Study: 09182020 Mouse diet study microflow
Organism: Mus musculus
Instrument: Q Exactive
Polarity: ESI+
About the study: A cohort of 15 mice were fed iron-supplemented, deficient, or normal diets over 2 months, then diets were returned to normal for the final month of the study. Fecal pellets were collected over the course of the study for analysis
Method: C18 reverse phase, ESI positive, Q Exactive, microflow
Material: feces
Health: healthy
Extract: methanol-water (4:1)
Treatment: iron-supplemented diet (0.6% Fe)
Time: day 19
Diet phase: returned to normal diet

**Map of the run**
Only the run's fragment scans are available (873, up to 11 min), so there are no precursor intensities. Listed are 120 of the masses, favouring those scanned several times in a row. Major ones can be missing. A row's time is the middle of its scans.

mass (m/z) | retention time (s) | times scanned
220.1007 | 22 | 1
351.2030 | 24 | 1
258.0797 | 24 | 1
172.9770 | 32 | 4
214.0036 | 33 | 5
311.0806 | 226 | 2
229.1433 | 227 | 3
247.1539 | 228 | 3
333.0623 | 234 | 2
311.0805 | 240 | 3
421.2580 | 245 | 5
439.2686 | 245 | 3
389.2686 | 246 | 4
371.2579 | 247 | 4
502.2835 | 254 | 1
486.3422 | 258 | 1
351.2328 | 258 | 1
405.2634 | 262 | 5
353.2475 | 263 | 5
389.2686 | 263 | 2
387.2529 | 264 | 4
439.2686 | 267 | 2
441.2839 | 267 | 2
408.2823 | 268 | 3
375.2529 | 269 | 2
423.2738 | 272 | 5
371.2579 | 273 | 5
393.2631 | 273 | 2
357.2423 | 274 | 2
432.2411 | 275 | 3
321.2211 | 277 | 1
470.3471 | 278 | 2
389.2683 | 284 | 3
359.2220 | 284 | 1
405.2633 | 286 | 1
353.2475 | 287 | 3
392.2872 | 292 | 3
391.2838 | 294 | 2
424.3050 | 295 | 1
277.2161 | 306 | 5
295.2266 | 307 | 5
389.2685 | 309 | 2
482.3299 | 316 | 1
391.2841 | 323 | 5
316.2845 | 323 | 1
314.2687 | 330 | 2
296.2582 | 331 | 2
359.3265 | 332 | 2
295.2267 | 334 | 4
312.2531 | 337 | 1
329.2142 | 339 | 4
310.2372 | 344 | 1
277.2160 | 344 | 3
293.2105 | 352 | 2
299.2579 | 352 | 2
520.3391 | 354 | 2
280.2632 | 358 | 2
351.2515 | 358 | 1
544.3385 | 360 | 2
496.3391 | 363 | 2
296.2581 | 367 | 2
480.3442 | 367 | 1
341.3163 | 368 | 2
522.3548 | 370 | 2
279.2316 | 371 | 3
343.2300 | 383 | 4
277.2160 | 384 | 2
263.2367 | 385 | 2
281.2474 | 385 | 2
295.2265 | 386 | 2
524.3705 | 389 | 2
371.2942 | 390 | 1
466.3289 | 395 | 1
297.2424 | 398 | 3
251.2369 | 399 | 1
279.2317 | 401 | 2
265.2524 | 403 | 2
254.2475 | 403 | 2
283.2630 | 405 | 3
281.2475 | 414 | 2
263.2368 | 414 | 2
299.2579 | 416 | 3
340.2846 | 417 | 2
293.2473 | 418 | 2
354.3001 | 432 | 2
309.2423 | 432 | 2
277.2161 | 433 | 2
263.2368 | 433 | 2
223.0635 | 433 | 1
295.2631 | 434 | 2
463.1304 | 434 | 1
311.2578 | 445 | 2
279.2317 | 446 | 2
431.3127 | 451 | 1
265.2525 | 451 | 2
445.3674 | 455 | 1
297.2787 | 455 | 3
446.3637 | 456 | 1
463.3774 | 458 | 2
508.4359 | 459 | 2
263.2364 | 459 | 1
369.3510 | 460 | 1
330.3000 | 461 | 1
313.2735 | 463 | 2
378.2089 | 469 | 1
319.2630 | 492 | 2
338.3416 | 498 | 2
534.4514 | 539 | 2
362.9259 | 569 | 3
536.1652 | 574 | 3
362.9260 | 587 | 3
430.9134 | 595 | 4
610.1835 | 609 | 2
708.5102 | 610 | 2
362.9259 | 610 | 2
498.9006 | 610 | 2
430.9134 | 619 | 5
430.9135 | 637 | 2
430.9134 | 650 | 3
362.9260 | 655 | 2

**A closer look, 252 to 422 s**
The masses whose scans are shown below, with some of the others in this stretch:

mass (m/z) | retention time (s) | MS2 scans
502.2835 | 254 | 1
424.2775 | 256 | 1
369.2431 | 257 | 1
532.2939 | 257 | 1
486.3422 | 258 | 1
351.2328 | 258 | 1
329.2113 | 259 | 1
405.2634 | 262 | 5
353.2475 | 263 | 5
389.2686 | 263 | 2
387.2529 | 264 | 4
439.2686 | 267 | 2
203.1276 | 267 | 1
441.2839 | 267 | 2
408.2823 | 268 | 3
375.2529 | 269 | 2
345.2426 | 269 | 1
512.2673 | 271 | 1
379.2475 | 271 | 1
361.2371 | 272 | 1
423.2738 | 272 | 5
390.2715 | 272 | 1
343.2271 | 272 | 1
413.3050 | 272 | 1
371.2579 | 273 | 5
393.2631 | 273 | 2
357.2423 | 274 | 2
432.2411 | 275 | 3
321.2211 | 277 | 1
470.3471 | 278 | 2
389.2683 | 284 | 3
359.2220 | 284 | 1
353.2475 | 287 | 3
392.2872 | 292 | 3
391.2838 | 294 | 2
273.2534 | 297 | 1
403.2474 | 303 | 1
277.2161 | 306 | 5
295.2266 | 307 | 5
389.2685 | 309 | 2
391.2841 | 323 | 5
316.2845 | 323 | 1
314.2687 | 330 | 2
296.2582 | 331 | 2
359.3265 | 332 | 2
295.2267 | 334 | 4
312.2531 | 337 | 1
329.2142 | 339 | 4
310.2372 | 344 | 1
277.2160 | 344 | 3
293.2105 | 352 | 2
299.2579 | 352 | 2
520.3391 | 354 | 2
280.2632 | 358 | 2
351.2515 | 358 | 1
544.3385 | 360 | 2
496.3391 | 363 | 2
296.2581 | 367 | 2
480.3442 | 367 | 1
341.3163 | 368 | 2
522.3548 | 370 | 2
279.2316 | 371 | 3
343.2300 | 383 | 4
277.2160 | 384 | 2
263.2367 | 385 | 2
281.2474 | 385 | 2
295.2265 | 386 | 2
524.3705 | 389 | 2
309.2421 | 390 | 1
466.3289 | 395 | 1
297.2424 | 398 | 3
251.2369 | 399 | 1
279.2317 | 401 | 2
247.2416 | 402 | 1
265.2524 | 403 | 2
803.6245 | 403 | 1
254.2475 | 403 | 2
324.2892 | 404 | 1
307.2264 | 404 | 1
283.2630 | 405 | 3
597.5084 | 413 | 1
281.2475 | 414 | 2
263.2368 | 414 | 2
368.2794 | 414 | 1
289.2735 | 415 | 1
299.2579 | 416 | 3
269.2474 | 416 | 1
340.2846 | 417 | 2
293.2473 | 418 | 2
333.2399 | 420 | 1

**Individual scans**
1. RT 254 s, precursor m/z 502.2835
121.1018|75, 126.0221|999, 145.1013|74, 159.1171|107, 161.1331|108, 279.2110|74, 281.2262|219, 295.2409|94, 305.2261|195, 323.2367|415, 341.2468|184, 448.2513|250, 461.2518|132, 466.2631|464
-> Likely formula C25H43NO7S ([M+H]+, ion C25H44NO7S+). (p = 0.98). Likely class: Steroids and steroid derivatives.
Annotated peaks:
  126.0221: C2H8NO3S+
  145.1013: C11H13+
  159.1171: C12H15+
  161.1331: C12H17+
  305.2261: C23H29+
  323.2367: C23H31O+
  448.2513: C25H38NO4S+ (loss of 3 H2O)
  466.2631: C25H40NO5S+ (loss of 2 H2O)
Candidates for C25H43NO7S [M+H]+, with the chance of each:
  CC(CC(=O)NCCS(=O)(=O)O)C1CCC2C3C(O)C(O)C4CC(O)CCC4(C)C3CCC12C (in silico): 12%
  CC(CC(=O)NCCS(=O)(=O)O)C1CCC2C3C(O)CC4CC(O)CCC4(C)C3CC(O)C12C: 6%
  not listed: 82%

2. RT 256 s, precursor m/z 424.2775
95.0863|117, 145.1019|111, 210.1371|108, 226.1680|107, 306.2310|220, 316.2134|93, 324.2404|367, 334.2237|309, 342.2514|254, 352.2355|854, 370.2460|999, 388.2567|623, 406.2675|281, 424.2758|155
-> Tentative composition C24H39O6+. The selected precursor is its M+1 isotope peak.

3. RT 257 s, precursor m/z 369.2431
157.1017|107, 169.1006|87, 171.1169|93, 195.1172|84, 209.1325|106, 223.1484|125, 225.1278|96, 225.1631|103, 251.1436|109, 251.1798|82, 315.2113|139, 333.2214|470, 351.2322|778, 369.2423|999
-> Level 3: related to the [M+H-H2O]+ ion of Dehydrocholic acid, CC(CCC(=O)O)C1CCC2C3C(=O)CC4CC(=O)CCC4(C)C3CC(=O)C12C, with -O (-15.9949 Da). 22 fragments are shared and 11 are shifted. That gives C24H33O3+. The scaffold is a hypothesis.
Annotated peaks:
  157.1017: C12H13+
  169.1006: C13H13+
  171.1169: C13H15+
  195.1172: C15H15+
  209.1325: C16H17+
  223.1484: C17H19+
  225.1278: C16H17O+
  251.1798: C19H23+
  315.2113: C24H27+ (loss of 3 H2O)
  333.2214: C24H29O+ (loss of 2 H2O)
  351.2322: C24H31O2+ (loss of H2O)
  369.2423: C24H33O3+ (precursor)

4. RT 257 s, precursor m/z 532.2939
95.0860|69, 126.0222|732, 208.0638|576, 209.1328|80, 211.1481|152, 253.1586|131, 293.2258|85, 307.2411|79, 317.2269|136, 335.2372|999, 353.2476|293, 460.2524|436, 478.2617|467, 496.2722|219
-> The ion is C26H46NO8S+. (p = 0.99). Likely class: Steroids and steroid derivatives.
Annotated peaks:
  95.0860: C7H11+
  126.0222: C2H8NO3S+
  208.0638: C7H14NO4S+
  209.1328: C16H17+
  211.1481: C16H19+
  253.1586: C18H21O+
  317.2269: C24H29+
  335.2372: C24H31O+
  353.2476: C24H33O2+
  460.2524: C26H38NO4S+
  478.2617: C26H40NO5S+ (loss of 3 H2O)
  496.2722: C26H42NO6S+ (loss of 2 H2O)

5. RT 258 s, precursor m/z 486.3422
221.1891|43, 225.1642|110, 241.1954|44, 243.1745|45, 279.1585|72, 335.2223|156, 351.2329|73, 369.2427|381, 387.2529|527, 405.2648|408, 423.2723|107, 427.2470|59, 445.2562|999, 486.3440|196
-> Tentative composition C26H48NO7+. A better scan would help confirm this. (p = 0.87).
Annotated peaks:
  225.1642: C17H21+
  241.1954: C18H25+
  243.1745: C17H23O+
  369.2427: C24H33O3+
  387.2529: C24H35O4+
  405.2648: C24H37O5+
  486.3440: C26H48NO7+ (precursor)

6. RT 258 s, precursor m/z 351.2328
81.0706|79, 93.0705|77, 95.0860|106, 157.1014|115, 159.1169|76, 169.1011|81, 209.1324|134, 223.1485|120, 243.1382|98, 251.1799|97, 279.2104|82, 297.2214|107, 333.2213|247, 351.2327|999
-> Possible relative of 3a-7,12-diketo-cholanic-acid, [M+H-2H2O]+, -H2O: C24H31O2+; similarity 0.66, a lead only. Formula candidates: C24H31O2+ 0.84. Assuming C24H31O2+: fragments: 333.2213 C24H29O+, 297.2214 C21H29O+, 251.1799 C19H23+, 243.1382 C16H19O2+, 223.1485 C17H19+, 209.1324 C16H17+, 169.1011 C13H13+, 159.1169 C12H15+, 157.1014 C12H13+, 95.0860 C7H11+, 93.0705 C7H9+, 81.0706 C6H9+.

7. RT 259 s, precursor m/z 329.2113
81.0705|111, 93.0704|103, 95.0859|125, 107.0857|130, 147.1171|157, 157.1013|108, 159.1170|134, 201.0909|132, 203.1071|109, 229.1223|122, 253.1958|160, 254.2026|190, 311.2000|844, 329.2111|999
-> The ion is C21H29O3+. (p = 1.00). Likely class: Steroids and steroid derivatives.
Annotated peaks:
  81.0705: C6H9+
  93.0704: C7H9+
  95.0859: C7H11+
  107.0857: C8H11+
  147.1171: C11H15+
  157.1013: C12H13+
  159.1170: C12H15+
  201.0909: C13H13O2+
  203.1071: C13H15O2+
  229.1223: C15H17O2+
  253.1958: C19H25+ (loss of C2H4O3)
  254.2026: C19H26+•
  329.2111: C21H29O3+ (precursor)
Candidates for C21H32O5 [M+H-2H2O]+, with the chance of each:
  Tetrahydrocortisone, CC12CCC(O)CC1CCC1C2C(=O)CC2(C)C1CCC2(O)C(=O)CO: 30%
  3a,11b,21-Trihydroxy-20-oxo-5b-pregnan-18-al, CC12CCC(O)CC1CCC1C2C(O)CC2(C=O)C(C(=O)CO)CCC12: 4%
  not listed: 66%

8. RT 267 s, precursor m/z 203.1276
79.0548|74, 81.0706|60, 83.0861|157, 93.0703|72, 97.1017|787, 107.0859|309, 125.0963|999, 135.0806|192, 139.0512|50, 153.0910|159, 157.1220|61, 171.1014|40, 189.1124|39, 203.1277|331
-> Tentatively COC(=O)CCCCCCCC(=O)O (C10H18O4, [M+H]+). (p = 0.66).
Annotated peaks:
  79.0548: C6H7+
  81.0706: C6H9+
  83.0861: C6H11+
  93.0703: C7H9+
  97.1017: C7H13+
  107.0859: C8H11+
  125.0963: C8H13O+ (loss of C2H6O3)
  135.0806: C9H11O+
  153.0910: C9H13O2+
  157.1220: C9H17O2+ (loss of CH2O2)
  171.1014: C9H15O3+ (loss of CH4O)
  203.1277: C10H19O4+ (precursor)
Candidates for C10H18O4 [M+H]+, with the chance of each:
  COC(=O)CCCCCCCC(=O)O: 66%
  Sebacic acid, O=C(O)CCCCCCCCC(=O)O: 9%
  not listed: 25%

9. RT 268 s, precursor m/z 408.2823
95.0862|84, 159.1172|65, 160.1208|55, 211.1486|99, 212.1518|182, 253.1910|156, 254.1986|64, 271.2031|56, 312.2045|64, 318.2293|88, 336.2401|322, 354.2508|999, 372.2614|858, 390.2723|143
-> Tentative composition C24H39O5+. The selected precursor is its M+1 isotope peak.

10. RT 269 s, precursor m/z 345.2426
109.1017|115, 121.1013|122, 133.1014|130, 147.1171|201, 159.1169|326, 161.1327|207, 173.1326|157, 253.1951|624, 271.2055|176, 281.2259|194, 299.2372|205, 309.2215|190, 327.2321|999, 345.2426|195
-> Level 3: related to the [M+H-2H2O]+ ion of Muricholic acid, CC(CCC(=O)O)C1CCC2C3C(O)C(O)C4CC(O)CCC4(C)C3CCC12C, with -C2H4 (-28.0313 Da). (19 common, 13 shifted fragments) Ion formula C22H33O3+. The link is tentative.
Annotated peaks:
  109.1017: C8H13+
  133.1014: C10H13+
  147.1171: C11H15+
  159.1169: C12H15+
  161.1327: C12H17+
  173.1326: C13H17+
  309.2215: C22H29O+ (loss of 2 H2O)
  327.2321: C22H31O2+ (loss of H2O)
  345.2426: C22H33O3+ (precursor)

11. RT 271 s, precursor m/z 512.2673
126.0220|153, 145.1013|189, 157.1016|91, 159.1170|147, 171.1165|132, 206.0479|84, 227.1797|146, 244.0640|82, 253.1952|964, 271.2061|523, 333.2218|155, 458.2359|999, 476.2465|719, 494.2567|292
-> Tentative composition C26H42NO7S+. (p = 0.88). Likely class: Steroids and steroid derivatives.
Annotated peaks:
  126.0220: C2H8NO3S+
  145.1013: C11H13+
  157.1016: C12H13+
  159.1170: C12H15+
  171.1165: C13H15+
  206.0479: C7H12NO4S+
  227.1797: C17H23+
  244.0640: C10H14NO4S+
  253.1952: C19H25+
  271.2061: C19H27O+
  333.2218: C24H29O+
  458.2359: C26H36NO4S+ (loss of 3 H2O)
  476.2465: C26H38NO5S+ (loss of 2 H2O)
  494.2567: C26H40NO6S+ (loss of H2O)

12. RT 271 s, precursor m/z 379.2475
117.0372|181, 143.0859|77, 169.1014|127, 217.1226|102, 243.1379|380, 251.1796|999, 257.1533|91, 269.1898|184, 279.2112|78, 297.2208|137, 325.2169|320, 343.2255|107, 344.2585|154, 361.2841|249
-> The ion is C22H35O5+. (p = 0.99). Likely class: Steroids and steroid derivatives.
Annotated peaks:
  143.0859: C11H11+
  169.1014: C13H13+
  217.1226: C14H17O2+
  251.1796: C19H23+
  269.1898: C19H25O+
  279.2112: C21H27+
  325.2169: C22H29O2+ (loss of 3 H2O)

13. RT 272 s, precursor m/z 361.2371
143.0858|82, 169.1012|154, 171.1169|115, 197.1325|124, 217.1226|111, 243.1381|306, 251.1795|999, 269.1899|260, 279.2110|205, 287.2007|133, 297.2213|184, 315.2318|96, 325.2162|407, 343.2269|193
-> The ion is C22H33O4+. (p = 1.00).
Annotated peaks:
  143.0858: C11H11+
  169.1012: C13H13+
  171.1169: C13H15+
  197.1325: C15H17+
  217.1226: C14H17O2+
  243.1381: C16H19O2+
  251.1795: C19H23+
  269.1899: C19H25O+ (loss of C3H8O3)
  279.2110: C21H27+
  287.2007: C19H27O2+ (loss of C3H6O2)
  297.2213: C21H29O+ (loss of CH2O2 + H2O)
  315.2318: C21H31O2+ (loss of CH2O2)
  325.2162: C22H29O2+ (loss of 2 H2O)
  343.2269: C22H31O3+ (loss of H2O)

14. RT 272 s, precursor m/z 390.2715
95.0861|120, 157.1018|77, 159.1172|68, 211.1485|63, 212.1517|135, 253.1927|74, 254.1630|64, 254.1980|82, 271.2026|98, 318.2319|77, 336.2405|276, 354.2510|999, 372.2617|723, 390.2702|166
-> The ion is C24H37O4+. The selected precursor is its M+1 isotope peak.

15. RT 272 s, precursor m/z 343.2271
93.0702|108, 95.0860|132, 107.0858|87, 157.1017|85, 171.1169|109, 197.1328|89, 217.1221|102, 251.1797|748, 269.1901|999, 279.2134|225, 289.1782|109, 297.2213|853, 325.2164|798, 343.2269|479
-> The ion is C22H31O3+. (p = 1.00).
Annotated peaks:
  93.0702: C7H9+
  95.0860: C7H11+
  107.0858: C8H11+
  157.1017: C12H13+
  171.1169: C13H15+
  197.1328: C15H17+
  217.1221: C14H17O2+
  251.1797: C19H23+ (loss of C3H8O3)
  269.1901: C19H25O+ (loss of C3H6O2)
  297.2213: C21H29O+ (loss of CH2O2)
  325.2164: C22H29O2+ (loss of H2O)
  343.2269: C22H31O3+ (precursor)

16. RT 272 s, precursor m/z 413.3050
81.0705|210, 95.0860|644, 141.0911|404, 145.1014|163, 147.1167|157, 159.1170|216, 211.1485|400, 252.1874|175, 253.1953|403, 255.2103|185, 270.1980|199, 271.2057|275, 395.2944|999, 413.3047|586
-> The ion is C27H41O3+. (p = 1.00). Likely class: Steroids and steroid derivatives.
Annotated peaks:
  81.0705: C6H9+
  95.0860: C7H11+
  141.0911: C8H13O2+
  145.1014: C11H13+
  147.1167: C11H15+
  159.1170: C12H15+
  211.1485: C16H19+
  252.1874: C19H24+•
  253.1953: C19H25+
  270.1980: C19H26O+•
  271.2057: C19H27O+
  395.2944: C27H39O2+ (loss of H2O)
  413.3047: C27H41O3+ (precursor)

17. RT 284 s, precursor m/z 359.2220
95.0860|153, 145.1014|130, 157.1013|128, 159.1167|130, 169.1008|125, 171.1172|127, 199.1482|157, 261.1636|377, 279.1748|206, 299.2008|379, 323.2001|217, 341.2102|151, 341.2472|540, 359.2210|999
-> Tentative composition C22H31O4+. (p = 0.88).
Annotated peaks:
  95.0860: C7H11+
  145.1014: C11H13+
  157.1013: C12H13+
  159.1167: C12H15+
  169.1008: C13H13+
  171.1172: C13H15+
  199.1482: C15H19+
  261.1636: C20H21+
  279.1748: C20H23O+
  299.2008: C20H27O2+ (loss of C2H4O2)
  359.2210: C22H31O4+ (precursor)

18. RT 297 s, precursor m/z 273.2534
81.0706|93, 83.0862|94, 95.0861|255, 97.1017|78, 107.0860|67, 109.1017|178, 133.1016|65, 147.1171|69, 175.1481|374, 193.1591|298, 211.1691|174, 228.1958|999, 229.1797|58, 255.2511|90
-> Formula candidates: C15H33N2O2+ 0.28. Losses from the precursor: C2H7N to 228.1958. By mass alone: 97.1017 C7H13+, 83.0862 C6H11+.

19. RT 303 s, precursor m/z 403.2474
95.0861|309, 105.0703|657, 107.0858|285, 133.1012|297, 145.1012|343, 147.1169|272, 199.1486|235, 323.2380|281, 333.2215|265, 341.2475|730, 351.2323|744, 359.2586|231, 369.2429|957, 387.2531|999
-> The ion is C24H35O5+. (p = 0.91). Likely class: Steroids and steroid derivatives.
Annotated peaks:
  95.0861: C7H11+
  105.0703: C8H9+
  107.0858: C8H11+
  133.1012: C10H13+
  145.1012: C11H13+
  147.1169: C11H15+
  199.1486: C15H19+
  323.2380: C23H31O+ (loss of CH4O4)
  341.2475: C23H33O2+ (loss of CH2O3)
  359.2586: C23H35O3+ (loss of CO2)

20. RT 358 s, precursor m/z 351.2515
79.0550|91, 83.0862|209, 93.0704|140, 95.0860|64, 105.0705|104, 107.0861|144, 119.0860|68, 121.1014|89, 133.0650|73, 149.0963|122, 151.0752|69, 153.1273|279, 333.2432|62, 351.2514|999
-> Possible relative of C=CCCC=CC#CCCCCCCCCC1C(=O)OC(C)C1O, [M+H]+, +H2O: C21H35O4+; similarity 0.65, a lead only. Formula candidates: C21H35O4+ 0.88. Assuming C21H35O4+: peaks explained: 333.2432 C21H33O3+, 153.1273 C10H17O+, 151.0752 C9H11O2+, 149.0963 C10H13O+, 133.0650 C9H9O+, 119.0860 C9H11+, 107.0861 C8H11+, 105.0705 C8H9+, 95.0860 C7H11+, 93.0704 C7H9+, 83.0862 C6H11+, 79.0550 C6H7+. Losses from the precursor: H2O to 333.2432.

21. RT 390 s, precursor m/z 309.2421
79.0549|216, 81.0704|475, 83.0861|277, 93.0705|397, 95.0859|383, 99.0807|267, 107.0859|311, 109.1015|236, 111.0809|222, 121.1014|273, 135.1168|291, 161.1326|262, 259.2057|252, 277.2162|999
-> The ion is C19H33O3+. (p = 1.00). Likely class: Fatty Acyls.
Annotated peaks:
  79.0549: C6H7+
  81.0704: C6H9+
  83.0861: C6H11+
  93.0705: C7H9+
  95.0859: C7H11+
  99.0807: C6H11O+
  107.0859: C8H11+
  109.1015: C8H13+
  111.0809: C7H11O+
  161.1326: C12H17+
  259.2057: C18H27O+
  277.2162: C18H29O2+ (loss of CH4O)

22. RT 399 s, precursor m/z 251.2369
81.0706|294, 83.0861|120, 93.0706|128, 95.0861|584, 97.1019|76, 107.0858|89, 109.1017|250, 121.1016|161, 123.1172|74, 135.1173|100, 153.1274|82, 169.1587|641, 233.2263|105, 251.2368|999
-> The ion is C17H31O+. (p = 1.00). Likely class: Organooxygen compounds.
Annotated peaks:
  81.0706: C6H9+
  83.0861: C6H11+
  93.0706: C7H9+
  95.0861: C7H11+
  97.1019: C7H13+
  107.0858: C8H11+
  109.1017: C8H13+
  123.1172: C9H15+
  153.1274: C10H17O+ (loss of C7H14)
  169.1587: C11H21O+ (loss of C6H10)
  233.2263: C17H29+ (loss of H2O)
  251.2368: C17H31O+ (precursor)

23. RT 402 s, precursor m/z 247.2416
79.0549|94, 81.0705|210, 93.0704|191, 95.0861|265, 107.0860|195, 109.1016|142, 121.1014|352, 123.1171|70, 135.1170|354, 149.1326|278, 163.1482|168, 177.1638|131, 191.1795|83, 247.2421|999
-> The ion is C18H31+. (p = 1.00).
Annotated peaks:
  79.0549: C6H7+
  81.0705: C6H9+
  93.0704: C7H9+
  95.0861: C7H11+
  107.0860: C8H11+
  109.1016: C8H13+
  123.1171: C9H15+
  149.1326: C11H17+ (loss of C7H14)
  163.1482: C12H19+ (loss of C6H12)
  177.1638: C13H21+ (loss of C5H10)
  191.1795: C14H23+ (loss of C4H8)
  247.2421: C18H31+ (precursor)

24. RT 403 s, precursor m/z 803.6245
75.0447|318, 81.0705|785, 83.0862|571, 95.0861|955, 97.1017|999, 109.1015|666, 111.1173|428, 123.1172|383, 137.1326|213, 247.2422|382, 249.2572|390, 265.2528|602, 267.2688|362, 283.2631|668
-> By mass alone: 137.1326 C10H17+, 123.1172 C9H15+, 111.1173 C8H15+, 109.1015 C8H13+, 97.1017 C7H13+, 95.0861 C7H11+, 83.0862 C6H11+, 81.0705 C6H9+, 75.0447 C3H7O2+.

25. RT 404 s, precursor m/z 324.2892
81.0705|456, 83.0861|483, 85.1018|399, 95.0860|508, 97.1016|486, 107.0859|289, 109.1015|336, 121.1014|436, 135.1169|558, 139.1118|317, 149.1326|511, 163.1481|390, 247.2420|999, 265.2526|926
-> The ion is C20H38NO2+. (p = 0.98).
Annotated peaks:
  81.0705: C6H9+
  83.0861: C6H11+
  85.1018: C6H13+
  95.0860: C7H11+
  97.1016: C7H13+
  107.0859: C8H11+
  109.1015: C8H13+
  139.1118: C9H15O+
  149.1326: C11H17+
  163.1481: C12H19+
  247.2420: C18H31+ (loss of C2H7NO2)
  265.2526: C18H33O+ (loss of C2H5NO)

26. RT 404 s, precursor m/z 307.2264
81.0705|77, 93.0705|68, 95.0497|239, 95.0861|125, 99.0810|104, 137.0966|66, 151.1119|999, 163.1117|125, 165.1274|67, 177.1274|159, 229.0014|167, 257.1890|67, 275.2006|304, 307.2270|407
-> Likely formula C19H30O3 ([M+H]+, ion C19H31O3+). (p = 0.74).
Annotated peaks:
  81.0705: C6H9+
  93.0705: C7H9+
  95.0497: C6H7O+
  95.0861: C7H11+
  99.0810: C6H11O+
  137.0966: C9H13O+
  151.1119: C10H15O+
  163.1117: C11H15O+
  165.1274: C11H17O+
  177.1274: C12H17O+
  275.2006: C18H27O2+ (loss of CH4O)
  307.2270: C19H31O3+ (precursor)
Candidates for C19H30O3 [M+H]+, with the chance of each:
  CCC=CCC1C(=O)C=CC1CCCCCCCC(=O)OC: 14%
  methyl 9-(5-pentylfuran-2-yl)non-8-enoate, CCCCCc1ccc(C=CCCCCCCC(=O)OC)o1: 8%
  not listed: 78%

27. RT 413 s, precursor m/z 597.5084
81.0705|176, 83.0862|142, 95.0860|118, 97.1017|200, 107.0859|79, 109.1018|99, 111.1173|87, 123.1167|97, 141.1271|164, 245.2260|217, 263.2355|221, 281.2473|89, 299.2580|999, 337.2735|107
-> The ion is C36H69O6+. (p = 1.00). Likely class: Fatty Acyls.
Annotated peaks:
  81.0705: C6H9+
  83.0862: C6H11+
  95.0860: C7H11+
  97.1017: C7H13+
  107.0859: C8H11+
  109.1018: C8H13+
  111.1173: C8H15+
  123.1167: C9H15+
  141.1271: C9H17O+
  245.2260: C18H29+
  281.2473: C18H33O2+
  299.2580: C18H35O3+
  337.2735: C21H37O3+

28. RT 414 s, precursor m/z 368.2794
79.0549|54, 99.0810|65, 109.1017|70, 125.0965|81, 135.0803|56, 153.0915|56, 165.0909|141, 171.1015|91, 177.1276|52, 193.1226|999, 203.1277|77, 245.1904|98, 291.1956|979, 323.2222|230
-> Tentative composition C21H38NO4+. (p = 0.64).
Annotated peaks:
  79.0549: C6H7+
  99.0810: C6H11O+
  109.1017: C8H13+
  125.0965: C8H13O+
  135.0803: C9H11O+
  153.0915: C9H13O2+
  165.0909: C10H13O2+
  171.1015: C9H15O3+
  177.1276: C12H17O+
  193.1226: C12H17O2+
  203.1277: C10H19O4+
  291.1956: C18H27O3+
  323.2222: C19H31O4+ (loss of C2H7N)

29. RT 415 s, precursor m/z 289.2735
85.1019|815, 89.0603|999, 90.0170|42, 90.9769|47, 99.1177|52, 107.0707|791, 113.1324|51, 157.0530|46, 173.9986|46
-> Likely formula C17H36O3 ([M+H]+, ion C17H37O3+). (p = 0.98).
Annotated peaks:
  85.1019: C6H13+
  99.1177: C7H15+
  107.0707: C4H11O3+
  113.1324: C8H17+

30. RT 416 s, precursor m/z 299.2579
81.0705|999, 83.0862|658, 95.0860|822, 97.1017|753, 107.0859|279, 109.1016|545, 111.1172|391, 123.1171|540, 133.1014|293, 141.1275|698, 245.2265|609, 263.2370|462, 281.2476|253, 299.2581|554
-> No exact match. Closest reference: FA 18:2 ([M+H]+ 281.2475), shifted by +18.0106 (+H2O). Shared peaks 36, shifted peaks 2. That gives C18H35O3+. Suggests water added: a hydrated form, or a less dehydrated ion of the same compound. The scaffold is a hypothesis.
Annotated peaks:
  81.0705: C6H9+
  83.0862: C6H11+
  95.0860: C7H11+
  97.1017: C7H13+
  107.0859: C8H11+
  109.1016: C8H13+
  111.1172: C8H15+
  123.1171: C9H15+
  133.1014: C10H13+
  141.1275: C9H17O+
  245.2265: C18H29+ (loss of 3 H2O)
  263.2370: C18H31O+ (loss of 2 H2O)
  281.2476: C18H33O2+ (loss of H2O)
  299.2581: C18H35O3+ (precursor)

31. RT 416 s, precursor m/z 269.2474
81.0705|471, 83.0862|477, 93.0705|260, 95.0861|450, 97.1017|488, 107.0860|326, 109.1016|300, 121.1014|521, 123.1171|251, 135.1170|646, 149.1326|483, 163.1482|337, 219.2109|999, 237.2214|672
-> The ion is C17H33O2+. (p = 1.00). Likely class: Fatty Acyls.
Annotated peaks:
  81.0705: C6H9+
  83.0862: C6H11+
  93.0705: C7H9+
  95.0861: C7H11+
  97.1017: C7H13+
  107.0860: C8H11+
  109.1016: C8H13+
  123.1171: C9H15+
  219.2109: C16H27+
  237.2214: C16H29O+ (loss of CH4O)
Candidates for C17H34O3 [M+H-H2O]+, with the chance of each:
  methyl 7-hydroxyhexadecanoate, CCCCCCCCCC(O)CCCCCC(=O)OC: 7%
  methyl 10-hydroxyhexadecanoate, CCCCCCC(O)CCCCCCCCC(=O)OC: 7%
  methyl 8-hydroxyhexadecanoate, CCCCCCCCC(O)CCCCCCC(=O)OC: 6%
  methyl 6-hydroxyhexadecanoate, CCCCCCCCCCC(O)CCCCC(=O)OC: 5%
  methyl 9-hydroxyhexadecanoate, CCCCCCCC(O)CCCCCCCC(=O)OC: 3%
  not listed: 72%

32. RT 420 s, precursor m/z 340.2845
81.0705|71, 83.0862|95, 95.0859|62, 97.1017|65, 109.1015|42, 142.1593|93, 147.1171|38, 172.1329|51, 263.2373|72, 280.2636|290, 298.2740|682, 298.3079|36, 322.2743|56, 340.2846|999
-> The ion is C20H38NO3+. (p = 0.99).
Annotated peaks:
  81.0705: C6H9+
  83.0862: C6H11+
  95.0859: C7H11+
  97.1017: C7H13+
  109.1015: C8H13+
  142.1593: C9H20N+
  147.1171: C11H15+
  172.1329: C9H18NO2+
  263.2373: C18H31O+ (loss of C2H7NO2)
  280.2636: C18H34NO+ (loss of C2H4O2)
  298.2740: C18H36NO2+ (loss of C2H2O)
  322.2743: C20H36NO2+ (loss of H2O)
  340.2846: C20H38NO3+ (precursor)

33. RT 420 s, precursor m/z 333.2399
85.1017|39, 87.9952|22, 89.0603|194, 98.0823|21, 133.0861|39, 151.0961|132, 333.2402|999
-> By mass alone: 133.0861 C6H13O3+, 89.0603 C4H9O2+, 85.1017 C6H13+.

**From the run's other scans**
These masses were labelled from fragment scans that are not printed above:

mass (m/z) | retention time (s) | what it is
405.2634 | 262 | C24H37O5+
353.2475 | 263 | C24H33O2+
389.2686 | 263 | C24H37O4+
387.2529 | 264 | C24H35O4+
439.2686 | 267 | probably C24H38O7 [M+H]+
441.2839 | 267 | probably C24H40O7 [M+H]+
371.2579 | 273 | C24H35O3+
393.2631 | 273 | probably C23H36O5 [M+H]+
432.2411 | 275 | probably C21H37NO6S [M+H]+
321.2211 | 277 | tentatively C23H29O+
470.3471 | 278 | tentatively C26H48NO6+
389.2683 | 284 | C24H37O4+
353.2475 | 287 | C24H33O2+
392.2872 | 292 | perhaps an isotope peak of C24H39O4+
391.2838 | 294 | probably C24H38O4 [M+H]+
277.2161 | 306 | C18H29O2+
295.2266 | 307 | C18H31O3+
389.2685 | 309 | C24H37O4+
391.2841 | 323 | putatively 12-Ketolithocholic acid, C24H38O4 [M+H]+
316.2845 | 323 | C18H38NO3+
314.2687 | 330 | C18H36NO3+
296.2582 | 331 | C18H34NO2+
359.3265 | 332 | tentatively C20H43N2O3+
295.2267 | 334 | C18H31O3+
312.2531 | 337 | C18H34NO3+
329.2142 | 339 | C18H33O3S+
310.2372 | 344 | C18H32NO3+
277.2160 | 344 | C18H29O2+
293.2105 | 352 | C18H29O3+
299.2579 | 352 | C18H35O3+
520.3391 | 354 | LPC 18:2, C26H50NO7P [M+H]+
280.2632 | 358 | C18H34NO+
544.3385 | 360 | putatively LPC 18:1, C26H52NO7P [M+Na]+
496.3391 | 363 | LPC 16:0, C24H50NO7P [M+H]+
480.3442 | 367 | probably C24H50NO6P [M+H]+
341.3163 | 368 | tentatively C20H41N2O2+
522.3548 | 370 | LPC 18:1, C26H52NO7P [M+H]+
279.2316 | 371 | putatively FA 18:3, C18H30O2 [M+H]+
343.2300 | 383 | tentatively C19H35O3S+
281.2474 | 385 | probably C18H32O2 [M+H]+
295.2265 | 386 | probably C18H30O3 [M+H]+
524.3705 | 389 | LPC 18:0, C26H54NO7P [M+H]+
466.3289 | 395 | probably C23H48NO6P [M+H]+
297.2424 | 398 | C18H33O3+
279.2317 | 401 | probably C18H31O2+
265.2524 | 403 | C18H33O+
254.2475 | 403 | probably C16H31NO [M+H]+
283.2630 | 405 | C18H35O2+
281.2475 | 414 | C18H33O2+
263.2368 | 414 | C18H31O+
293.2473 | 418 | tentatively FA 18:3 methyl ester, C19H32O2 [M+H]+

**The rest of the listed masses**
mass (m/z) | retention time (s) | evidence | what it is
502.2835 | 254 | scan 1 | probably C25H43NO7S [M+H]+
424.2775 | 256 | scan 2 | perhaps an isotope peak of C24H39O6+
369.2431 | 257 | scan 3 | C24H33O3+
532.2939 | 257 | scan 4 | C26H46NO8S+
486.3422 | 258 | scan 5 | tentatively C26H48NO7+
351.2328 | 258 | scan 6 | unknown
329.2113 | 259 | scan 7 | C21H29O3+
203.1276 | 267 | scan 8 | tentatively COC(=O)CCCCCCCC(=O)O, C10H18O4 [M+H]+
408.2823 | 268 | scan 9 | perhaps an isotope peak of C24H39O5+
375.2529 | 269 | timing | probably [M+H-H2O]+ of the molecule that gives 393.2631 (C23H36O5)
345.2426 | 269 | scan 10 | C22H33O3+
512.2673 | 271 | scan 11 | tentatively C26H42NO7S+
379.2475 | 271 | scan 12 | C22H35O5+
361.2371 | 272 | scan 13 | C22H33O4+
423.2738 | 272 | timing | probably [M+H-H2O]+ of the molecule that gives 441.2839 (C24H40O7)
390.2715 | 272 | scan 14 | perhaps an isotope peak of C24H37O4+
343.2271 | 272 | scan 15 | C22H31O3+
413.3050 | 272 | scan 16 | C27H41O3+
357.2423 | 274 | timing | probably [M+H-2H2O]+ of the molecule that gives 393.2631 (C23H36O5)
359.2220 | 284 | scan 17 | tentatively C22H31O4+
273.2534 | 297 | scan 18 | unknown
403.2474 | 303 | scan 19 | C24H35O5+
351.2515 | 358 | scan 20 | unknown
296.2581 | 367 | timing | probably [M+NH4]+ of the molecule that gives 279.2316 (putatively FA 18:3)
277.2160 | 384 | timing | probably [M+H-H2O]+ of the molecule that gives 295.2265 (C18H30O3)
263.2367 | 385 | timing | probably [M+H-H2O]+ of the molecule that gives 281.2474 (C18H32O2)
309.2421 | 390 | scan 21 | C19H33O3+
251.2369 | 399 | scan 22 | C17H31O+
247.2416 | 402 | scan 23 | C18H31+
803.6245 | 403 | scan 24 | unknown
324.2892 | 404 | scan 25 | C20H38NO2+
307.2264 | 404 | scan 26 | probably C19H30O3 [M+H]+
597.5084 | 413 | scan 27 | C36H69O6+
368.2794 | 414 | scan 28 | tentatively C21H38NO4+
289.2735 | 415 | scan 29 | probably C17H36O3 [M+H]+
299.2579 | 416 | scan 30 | C18H35O3+
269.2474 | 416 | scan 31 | C17H33O2+
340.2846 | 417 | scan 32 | C20H38NO3+
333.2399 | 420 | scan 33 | unknown

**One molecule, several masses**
- At 267 s, 2 masses probably come from one molecule, C24H40O7: 441.2839 [M+H]+ and 423.2738 [M+H-H2O]+.
- At 273 s, 3 masses probably come from one molecule, C23H36O5: 393.2631 [M+H]+, 375.2529 [M+H-H2O]+ and 357.2423 [M+H-2H2O]+.
- At 371 s, 2 masses probably come from one molecule, putatively FA 18:3 (C18H30O2): 279.2316 [M+H]+ and 296.2581 [M+NH4]+.
- At 385 s, 2 masses probably come from one molecule, C18H32O2: 281.2474 [M+H]+ and 263.2367 [M+H-H2O]+.
- At 386 s, 2 masses probably come from one molecule, C18H30O3: 295.2265 [M+H]+ and 277.2160 [M+H-H2O]+.